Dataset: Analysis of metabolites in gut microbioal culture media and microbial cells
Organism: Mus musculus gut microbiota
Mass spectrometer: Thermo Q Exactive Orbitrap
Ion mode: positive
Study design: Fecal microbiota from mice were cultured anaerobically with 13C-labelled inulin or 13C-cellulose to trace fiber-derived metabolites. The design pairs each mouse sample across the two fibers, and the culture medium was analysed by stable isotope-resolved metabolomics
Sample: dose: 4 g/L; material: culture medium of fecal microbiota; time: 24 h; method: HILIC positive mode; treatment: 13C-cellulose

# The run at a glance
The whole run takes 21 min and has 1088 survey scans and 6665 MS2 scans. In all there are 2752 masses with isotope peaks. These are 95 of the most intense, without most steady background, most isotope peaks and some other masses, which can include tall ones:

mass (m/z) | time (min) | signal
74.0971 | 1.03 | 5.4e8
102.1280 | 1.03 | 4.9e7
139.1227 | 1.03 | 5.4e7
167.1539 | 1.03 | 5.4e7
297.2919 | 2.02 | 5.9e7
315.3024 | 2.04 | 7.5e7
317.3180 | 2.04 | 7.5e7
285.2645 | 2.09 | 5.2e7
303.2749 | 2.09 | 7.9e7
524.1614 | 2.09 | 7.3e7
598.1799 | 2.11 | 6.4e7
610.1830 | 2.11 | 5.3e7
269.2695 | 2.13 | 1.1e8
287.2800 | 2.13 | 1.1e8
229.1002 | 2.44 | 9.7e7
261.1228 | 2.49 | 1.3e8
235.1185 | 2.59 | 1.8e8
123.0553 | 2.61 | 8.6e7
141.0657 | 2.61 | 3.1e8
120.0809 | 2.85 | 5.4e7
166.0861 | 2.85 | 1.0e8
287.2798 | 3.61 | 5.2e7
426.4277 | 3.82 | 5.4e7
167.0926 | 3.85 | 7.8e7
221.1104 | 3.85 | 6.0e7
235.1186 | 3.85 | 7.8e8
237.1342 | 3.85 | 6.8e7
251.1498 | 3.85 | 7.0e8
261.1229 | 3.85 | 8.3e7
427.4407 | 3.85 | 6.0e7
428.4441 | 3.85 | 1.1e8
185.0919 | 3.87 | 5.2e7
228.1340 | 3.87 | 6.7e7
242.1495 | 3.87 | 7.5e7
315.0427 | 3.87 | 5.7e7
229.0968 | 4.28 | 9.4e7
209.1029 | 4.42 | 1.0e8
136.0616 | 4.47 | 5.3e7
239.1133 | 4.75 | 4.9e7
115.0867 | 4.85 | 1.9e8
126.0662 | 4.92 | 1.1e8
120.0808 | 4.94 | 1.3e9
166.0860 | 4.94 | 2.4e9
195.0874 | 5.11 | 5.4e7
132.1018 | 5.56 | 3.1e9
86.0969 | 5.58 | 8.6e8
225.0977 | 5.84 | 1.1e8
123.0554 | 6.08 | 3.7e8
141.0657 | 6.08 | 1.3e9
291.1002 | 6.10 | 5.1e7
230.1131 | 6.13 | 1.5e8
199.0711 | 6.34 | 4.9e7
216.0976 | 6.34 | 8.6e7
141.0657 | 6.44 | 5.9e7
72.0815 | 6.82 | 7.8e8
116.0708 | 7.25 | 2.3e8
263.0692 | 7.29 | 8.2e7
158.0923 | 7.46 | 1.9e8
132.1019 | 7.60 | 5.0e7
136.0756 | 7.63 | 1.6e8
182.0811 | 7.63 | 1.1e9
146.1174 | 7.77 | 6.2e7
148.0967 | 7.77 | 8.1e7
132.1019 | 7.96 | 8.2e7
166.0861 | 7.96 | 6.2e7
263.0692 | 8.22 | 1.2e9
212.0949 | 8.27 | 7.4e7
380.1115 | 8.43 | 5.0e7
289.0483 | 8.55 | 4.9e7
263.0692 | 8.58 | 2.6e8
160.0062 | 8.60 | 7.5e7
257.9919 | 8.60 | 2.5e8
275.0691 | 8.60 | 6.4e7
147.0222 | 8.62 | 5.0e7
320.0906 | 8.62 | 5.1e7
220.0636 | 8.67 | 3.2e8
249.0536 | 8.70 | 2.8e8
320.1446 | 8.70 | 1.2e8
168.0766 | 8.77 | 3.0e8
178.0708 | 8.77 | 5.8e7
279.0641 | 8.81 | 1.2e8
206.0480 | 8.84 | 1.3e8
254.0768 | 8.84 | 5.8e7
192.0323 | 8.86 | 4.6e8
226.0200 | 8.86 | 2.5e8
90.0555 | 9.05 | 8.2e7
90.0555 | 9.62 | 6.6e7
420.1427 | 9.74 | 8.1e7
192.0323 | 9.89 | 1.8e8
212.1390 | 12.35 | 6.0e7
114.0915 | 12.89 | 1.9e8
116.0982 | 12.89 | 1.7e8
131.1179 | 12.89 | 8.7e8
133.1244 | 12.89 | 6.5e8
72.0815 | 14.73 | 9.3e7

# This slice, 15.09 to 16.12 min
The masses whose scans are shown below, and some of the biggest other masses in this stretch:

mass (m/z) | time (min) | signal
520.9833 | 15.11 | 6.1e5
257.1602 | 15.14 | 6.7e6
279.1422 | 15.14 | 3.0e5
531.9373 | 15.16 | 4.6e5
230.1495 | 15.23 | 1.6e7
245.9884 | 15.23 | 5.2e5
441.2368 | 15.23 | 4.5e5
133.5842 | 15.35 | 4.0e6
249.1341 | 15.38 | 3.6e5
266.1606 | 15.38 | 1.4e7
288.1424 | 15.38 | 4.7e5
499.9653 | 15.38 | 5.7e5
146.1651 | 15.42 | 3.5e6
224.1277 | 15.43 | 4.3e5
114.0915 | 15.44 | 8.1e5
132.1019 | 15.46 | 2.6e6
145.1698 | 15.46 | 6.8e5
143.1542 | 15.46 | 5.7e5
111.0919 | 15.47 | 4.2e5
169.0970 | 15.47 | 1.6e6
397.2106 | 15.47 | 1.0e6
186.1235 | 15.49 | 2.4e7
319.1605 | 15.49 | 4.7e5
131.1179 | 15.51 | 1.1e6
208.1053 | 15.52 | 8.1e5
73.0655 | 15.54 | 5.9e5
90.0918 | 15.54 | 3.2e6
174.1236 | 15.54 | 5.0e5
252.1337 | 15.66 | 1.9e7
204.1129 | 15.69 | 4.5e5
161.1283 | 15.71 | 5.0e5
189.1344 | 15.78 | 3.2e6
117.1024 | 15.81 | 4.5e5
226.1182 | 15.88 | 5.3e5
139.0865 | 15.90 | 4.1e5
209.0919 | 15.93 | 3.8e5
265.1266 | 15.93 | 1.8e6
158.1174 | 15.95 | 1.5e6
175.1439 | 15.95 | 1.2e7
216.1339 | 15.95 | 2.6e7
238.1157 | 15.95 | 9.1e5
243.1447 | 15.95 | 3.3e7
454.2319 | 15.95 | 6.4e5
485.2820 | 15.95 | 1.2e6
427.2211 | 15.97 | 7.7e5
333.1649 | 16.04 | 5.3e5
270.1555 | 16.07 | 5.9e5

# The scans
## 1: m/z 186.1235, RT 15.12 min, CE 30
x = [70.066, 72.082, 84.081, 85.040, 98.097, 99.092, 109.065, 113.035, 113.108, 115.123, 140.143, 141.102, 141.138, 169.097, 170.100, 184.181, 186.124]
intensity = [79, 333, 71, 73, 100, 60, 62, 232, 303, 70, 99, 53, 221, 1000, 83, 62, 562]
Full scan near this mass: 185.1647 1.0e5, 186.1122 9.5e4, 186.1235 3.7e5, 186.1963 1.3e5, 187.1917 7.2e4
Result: Composition C8H16N3O2+; not identified further.

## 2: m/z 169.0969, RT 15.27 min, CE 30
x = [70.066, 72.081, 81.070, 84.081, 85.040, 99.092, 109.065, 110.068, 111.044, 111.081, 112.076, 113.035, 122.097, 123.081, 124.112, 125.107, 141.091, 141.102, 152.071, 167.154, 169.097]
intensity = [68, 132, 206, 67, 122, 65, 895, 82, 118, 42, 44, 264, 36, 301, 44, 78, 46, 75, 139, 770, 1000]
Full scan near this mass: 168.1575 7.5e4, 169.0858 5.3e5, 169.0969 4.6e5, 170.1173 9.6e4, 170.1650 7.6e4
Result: Composition C8H13N2O2+; not identified further. Possibly formed in the source.

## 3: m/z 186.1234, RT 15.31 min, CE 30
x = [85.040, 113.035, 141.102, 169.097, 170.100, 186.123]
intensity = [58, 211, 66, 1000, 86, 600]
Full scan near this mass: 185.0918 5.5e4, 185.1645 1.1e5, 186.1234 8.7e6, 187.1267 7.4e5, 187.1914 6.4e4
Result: Composition C8H16N3O2+; not identified further.
Structure candidates for C8H15N3O2 [M+H]+, most likely first:
NCCCCC1NC(=O)CNC1=O (0.43)
other (0.57)

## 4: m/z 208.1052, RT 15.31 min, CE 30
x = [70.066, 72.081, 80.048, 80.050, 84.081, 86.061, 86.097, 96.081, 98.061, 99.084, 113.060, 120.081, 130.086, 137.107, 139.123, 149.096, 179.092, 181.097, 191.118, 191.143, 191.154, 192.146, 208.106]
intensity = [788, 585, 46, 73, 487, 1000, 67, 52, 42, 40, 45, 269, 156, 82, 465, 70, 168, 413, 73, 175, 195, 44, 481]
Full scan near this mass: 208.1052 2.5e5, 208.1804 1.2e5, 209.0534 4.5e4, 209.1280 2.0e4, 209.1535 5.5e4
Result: Composition C8H15N3NaO2+; not identified further. This ion alone may not settle the call.

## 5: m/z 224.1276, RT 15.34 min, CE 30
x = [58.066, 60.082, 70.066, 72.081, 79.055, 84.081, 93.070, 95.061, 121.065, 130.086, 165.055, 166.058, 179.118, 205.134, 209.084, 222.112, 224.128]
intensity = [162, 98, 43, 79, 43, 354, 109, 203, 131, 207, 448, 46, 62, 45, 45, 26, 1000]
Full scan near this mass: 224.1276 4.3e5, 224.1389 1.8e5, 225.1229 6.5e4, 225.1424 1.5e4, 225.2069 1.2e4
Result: Composition C12H18NO3+; not identified further.

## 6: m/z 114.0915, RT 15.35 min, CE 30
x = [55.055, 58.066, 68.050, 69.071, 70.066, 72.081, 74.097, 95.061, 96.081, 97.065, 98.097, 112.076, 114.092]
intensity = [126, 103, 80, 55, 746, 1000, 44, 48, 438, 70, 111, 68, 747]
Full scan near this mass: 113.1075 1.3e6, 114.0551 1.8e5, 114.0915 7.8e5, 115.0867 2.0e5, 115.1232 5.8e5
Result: Composition C6H12NO+; not identified further.

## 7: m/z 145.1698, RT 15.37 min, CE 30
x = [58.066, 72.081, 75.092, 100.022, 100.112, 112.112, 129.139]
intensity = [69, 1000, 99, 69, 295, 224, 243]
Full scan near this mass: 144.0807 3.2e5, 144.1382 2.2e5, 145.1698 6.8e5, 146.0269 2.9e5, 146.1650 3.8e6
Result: Composition C8H21N2+; not identified further. Likely class: Organonitrogen compounds.

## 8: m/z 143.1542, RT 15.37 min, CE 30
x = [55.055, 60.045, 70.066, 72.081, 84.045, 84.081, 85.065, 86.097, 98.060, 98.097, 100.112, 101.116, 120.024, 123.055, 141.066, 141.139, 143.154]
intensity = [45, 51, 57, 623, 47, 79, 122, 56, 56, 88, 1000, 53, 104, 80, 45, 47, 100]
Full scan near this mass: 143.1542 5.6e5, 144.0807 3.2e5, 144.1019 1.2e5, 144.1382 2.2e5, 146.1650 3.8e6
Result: Composition C8H19N2+; not identified further.

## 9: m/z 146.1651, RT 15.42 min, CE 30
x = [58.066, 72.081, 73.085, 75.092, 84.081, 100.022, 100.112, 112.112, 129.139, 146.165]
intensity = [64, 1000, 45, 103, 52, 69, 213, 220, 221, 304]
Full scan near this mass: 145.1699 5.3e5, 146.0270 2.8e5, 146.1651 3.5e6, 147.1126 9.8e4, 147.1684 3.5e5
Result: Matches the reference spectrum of spermidine. Formula C7H19N3, ion [M+H]+, structure NCCCCNCCCN.

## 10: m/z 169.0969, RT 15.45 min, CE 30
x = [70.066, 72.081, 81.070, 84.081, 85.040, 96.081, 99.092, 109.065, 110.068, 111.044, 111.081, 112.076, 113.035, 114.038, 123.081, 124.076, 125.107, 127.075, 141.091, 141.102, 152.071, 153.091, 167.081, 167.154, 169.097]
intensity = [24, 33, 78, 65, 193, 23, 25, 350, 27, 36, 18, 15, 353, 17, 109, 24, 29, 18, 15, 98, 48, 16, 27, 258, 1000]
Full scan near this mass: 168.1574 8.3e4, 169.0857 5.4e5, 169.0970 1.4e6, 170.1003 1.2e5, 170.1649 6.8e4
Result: Composition C8H13N2O2+; not identified further. Possibly formed in the source.

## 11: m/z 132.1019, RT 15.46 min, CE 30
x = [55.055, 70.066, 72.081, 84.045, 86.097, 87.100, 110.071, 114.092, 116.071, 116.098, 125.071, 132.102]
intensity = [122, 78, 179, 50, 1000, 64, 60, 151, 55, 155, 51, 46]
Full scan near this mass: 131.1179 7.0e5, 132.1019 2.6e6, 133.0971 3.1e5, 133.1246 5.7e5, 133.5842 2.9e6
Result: Likely formula C6H13NO2 ([M+H]+, ion C6H14NO2+). Likely class: Carboxylic acids and derivatives.
Structure candidates for C6H13NO2 [M+H]+, most likely first:
Leucine, CC(C)CC(N)C(=O)O (0.29)
Isoleucine, CCC(C)C(N)C(=O)O (0.10)
other (0.61)

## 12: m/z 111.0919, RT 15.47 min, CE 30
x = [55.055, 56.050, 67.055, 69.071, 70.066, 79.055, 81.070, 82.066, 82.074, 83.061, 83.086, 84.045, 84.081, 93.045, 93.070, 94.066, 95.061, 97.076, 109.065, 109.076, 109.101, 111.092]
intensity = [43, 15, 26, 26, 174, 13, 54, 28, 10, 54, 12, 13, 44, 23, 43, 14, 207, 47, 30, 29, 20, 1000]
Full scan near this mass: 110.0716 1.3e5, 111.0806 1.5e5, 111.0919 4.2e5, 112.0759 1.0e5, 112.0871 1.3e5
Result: Composition C6H11N2+; not identified further.

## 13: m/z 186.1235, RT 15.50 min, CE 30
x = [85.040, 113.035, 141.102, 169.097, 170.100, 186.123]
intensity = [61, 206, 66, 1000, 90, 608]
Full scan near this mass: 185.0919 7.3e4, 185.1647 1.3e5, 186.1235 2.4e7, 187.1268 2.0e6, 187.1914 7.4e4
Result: Composition C8H16N3O2+; not identified further.
Structure candidates for C8H15N3O2 [M+H]+, most likely first:
NCCCCC1NC(=O)CNC1=O (0.43)
other (0.57)

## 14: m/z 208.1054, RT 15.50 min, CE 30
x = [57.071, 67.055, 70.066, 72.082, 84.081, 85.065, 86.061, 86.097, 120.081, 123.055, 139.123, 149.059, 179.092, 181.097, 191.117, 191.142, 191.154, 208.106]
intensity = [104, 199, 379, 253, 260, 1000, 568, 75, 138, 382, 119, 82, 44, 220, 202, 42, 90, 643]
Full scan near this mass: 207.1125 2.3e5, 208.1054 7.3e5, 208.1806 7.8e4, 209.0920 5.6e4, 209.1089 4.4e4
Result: Composition C8H15N3NaO2+; not identified further. This ion alone may not settle the call.

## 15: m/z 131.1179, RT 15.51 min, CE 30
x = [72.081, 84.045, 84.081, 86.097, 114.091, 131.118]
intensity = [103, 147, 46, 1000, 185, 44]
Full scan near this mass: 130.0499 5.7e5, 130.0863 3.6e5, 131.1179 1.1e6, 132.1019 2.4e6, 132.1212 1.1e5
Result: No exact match. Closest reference: C3 1 N-Acyl Cadaverine, C=CC(=O)NCCCCCN ([M+H]+ 157.1335), shifted by -26.0157 (-C2H2). So [M+H]+ of C6H14N2O. The link is tentative.

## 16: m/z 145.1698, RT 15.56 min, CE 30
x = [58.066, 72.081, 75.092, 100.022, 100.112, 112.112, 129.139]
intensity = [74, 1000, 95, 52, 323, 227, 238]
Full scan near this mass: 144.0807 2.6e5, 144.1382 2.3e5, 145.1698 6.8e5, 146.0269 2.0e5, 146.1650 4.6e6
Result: Composition C8H21N2+; not identified further. Likely class: Organonitrogen compounds.

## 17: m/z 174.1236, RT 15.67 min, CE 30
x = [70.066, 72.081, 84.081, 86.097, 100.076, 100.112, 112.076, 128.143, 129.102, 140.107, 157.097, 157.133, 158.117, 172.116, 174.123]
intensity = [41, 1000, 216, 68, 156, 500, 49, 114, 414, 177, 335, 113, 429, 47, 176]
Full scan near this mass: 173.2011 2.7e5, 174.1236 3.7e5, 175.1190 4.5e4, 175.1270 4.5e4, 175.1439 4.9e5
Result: Composition C7H16N3O2+; not identified further.

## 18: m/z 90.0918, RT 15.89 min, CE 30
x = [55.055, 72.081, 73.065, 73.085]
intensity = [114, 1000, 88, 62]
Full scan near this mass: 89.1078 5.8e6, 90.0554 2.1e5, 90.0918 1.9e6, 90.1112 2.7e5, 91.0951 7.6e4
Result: Likely formula C4H11NO ([M+H]+, ion C4H12NO+). Likely class: Organonitrogen compounds.
Structure candidates for C4H11NO [M+H]+, most likely first:
Dimethylethanolamine, CN(C)CCO (0.36)
4-Amino-1-butanol, NCCCCO (0.09)
3-aminobutan-2-ol, CC(N)C(C)O (0.04)
other (0.51)

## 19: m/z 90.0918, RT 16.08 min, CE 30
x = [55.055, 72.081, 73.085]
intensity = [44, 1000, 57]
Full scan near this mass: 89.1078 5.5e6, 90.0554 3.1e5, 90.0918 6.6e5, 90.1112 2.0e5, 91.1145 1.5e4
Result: Precursor loses H2O to 72.081. [M+H]+ of C4H11NO; best candidate, uncertain: Dimethylethanolamine, CN(C)CCO.
Structure candidates for C4H11NO [M+H]+, most likely first:
Dimethylethanolamine, CN(C)CCO (0.63)
other (0.37)

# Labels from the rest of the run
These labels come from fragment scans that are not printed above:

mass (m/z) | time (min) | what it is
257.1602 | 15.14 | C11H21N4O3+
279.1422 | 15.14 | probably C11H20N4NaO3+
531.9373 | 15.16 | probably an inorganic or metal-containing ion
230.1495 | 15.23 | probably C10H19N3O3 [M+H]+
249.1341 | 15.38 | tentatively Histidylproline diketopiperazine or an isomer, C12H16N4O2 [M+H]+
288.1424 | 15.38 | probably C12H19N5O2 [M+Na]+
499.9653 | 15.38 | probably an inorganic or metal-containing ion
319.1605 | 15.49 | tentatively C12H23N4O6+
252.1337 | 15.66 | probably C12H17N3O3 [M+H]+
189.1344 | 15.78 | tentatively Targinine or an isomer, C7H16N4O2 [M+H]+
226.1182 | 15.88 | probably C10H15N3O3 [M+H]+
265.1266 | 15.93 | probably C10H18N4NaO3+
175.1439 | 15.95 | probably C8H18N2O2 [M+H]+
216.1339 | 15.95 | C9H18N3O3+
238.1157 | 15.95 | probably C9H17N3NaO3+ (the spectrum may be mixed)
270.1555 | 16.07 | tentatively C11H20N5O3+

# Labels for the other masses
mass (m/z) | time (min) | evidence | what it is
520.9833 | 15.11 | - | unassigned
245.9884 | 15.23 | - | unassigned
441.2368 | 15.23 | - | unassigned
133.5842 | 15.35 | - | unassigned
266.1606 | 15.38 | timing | probably [M+NH4]+ of the molecule that gives 249.1341 (tentatively Histidylproline diketopiperazine or an isomer)
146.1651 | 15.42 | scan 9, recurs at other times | putatively spermidine, C7H19N3 [M+H]+ (perhaps background, or a peak's tail)
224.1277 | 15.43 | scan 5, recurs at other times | C12H18NO3+ (perhaps background, or a peak's tail)
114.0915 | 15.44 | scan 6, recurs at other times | C6H12NO+ (perhaps background, or a peak's tail)
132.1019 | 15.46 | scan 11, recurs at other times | probably C6H13NO2 [M+H]+ (perhaps background, or a peak's tail)
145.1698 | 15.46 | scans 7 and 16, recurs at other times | C8H21N2+ (perhaps background, or a peak's tail)
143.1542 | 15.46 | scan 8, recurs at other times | C8H19N2+ (perhaps background, or a peak's tail)
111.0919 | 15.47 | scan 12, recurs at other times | C6H11N2+ (perhaps background, or a peak's tail)
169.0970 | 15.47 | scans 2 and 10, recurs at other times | C8H13N2O2+ (perhaps background, or a peak's tail)
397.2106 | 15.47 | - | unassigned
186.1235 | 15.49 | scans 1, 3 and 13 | C8H16N3O2+
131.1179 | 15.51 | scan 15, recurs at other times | probably C6H14N2O [M+H]+ (perhaps background, or a peak's tail)
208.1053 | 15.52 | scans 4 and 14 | probably C8H15N3NaO2+
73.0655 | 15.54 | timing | probably [M+H-NH3]+ of the molecule that gives 90.0918 (tentatively Dimethylethanolamine)
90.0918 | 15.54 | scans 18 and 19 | tentatively Dimethylethanolamine, C4H11NO [M+H]+
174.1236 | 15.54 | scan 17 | C7H16N3O2+
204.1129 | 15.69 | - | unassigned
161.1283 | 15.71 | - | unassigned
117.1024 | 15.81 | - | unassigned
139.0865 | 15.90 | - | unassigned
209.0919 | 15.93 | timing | probably [M+H-NH3]+ of the molecule that gives 226.1182 (C10H15N3O3)
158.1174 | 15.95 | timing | probably [M+H-NH3]+ of the molecule that gives 175.1439 (C8H18N2O2)
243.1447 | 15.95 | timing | probably [M+NH4]+ of the molecule that gives 226.1182 (C10H15N3O3)
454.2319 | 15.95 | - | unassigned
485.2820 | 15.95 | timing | probably [2M+H]+ of the molecule that gives 265.1266 (C10H18N4O3)
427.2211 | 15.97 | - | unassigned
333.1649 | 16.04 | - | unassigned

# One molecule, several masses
- At 15.38 min, 2 masses probably come from one molecule, tentatively Histidylproline diketopiperazine or an isomer (C12H16N4O2): 249.1341 [M+H]+ and 266.1606 [M+NH4]+.
- At 15.54 min, 2 masses probably come from one molecule, tentatively Dimethylethanolamine (C4H11NO): 90.0918 [M+H]+ and 73.0655 [M+H-NH3]+.
- At 15.88 min, 3 masses probably come from one molecule, C10H15N3O3: 226.1182 [M+H]+, 243.1447 [M+NH4]+ and 209.0919 [M+H-NH3]+.
- At 15.93 min, 2 masses probably come from one molecule, C10H18N4O3: 265.1266 [M+Na]+ and 485.2820 [2M+H]+.
- At 15.95 min, 2 masses probably come from one molecule, C8H18N2O2: 175.1439 [M+H]+ and 158.1174 [M+H-NH3]+.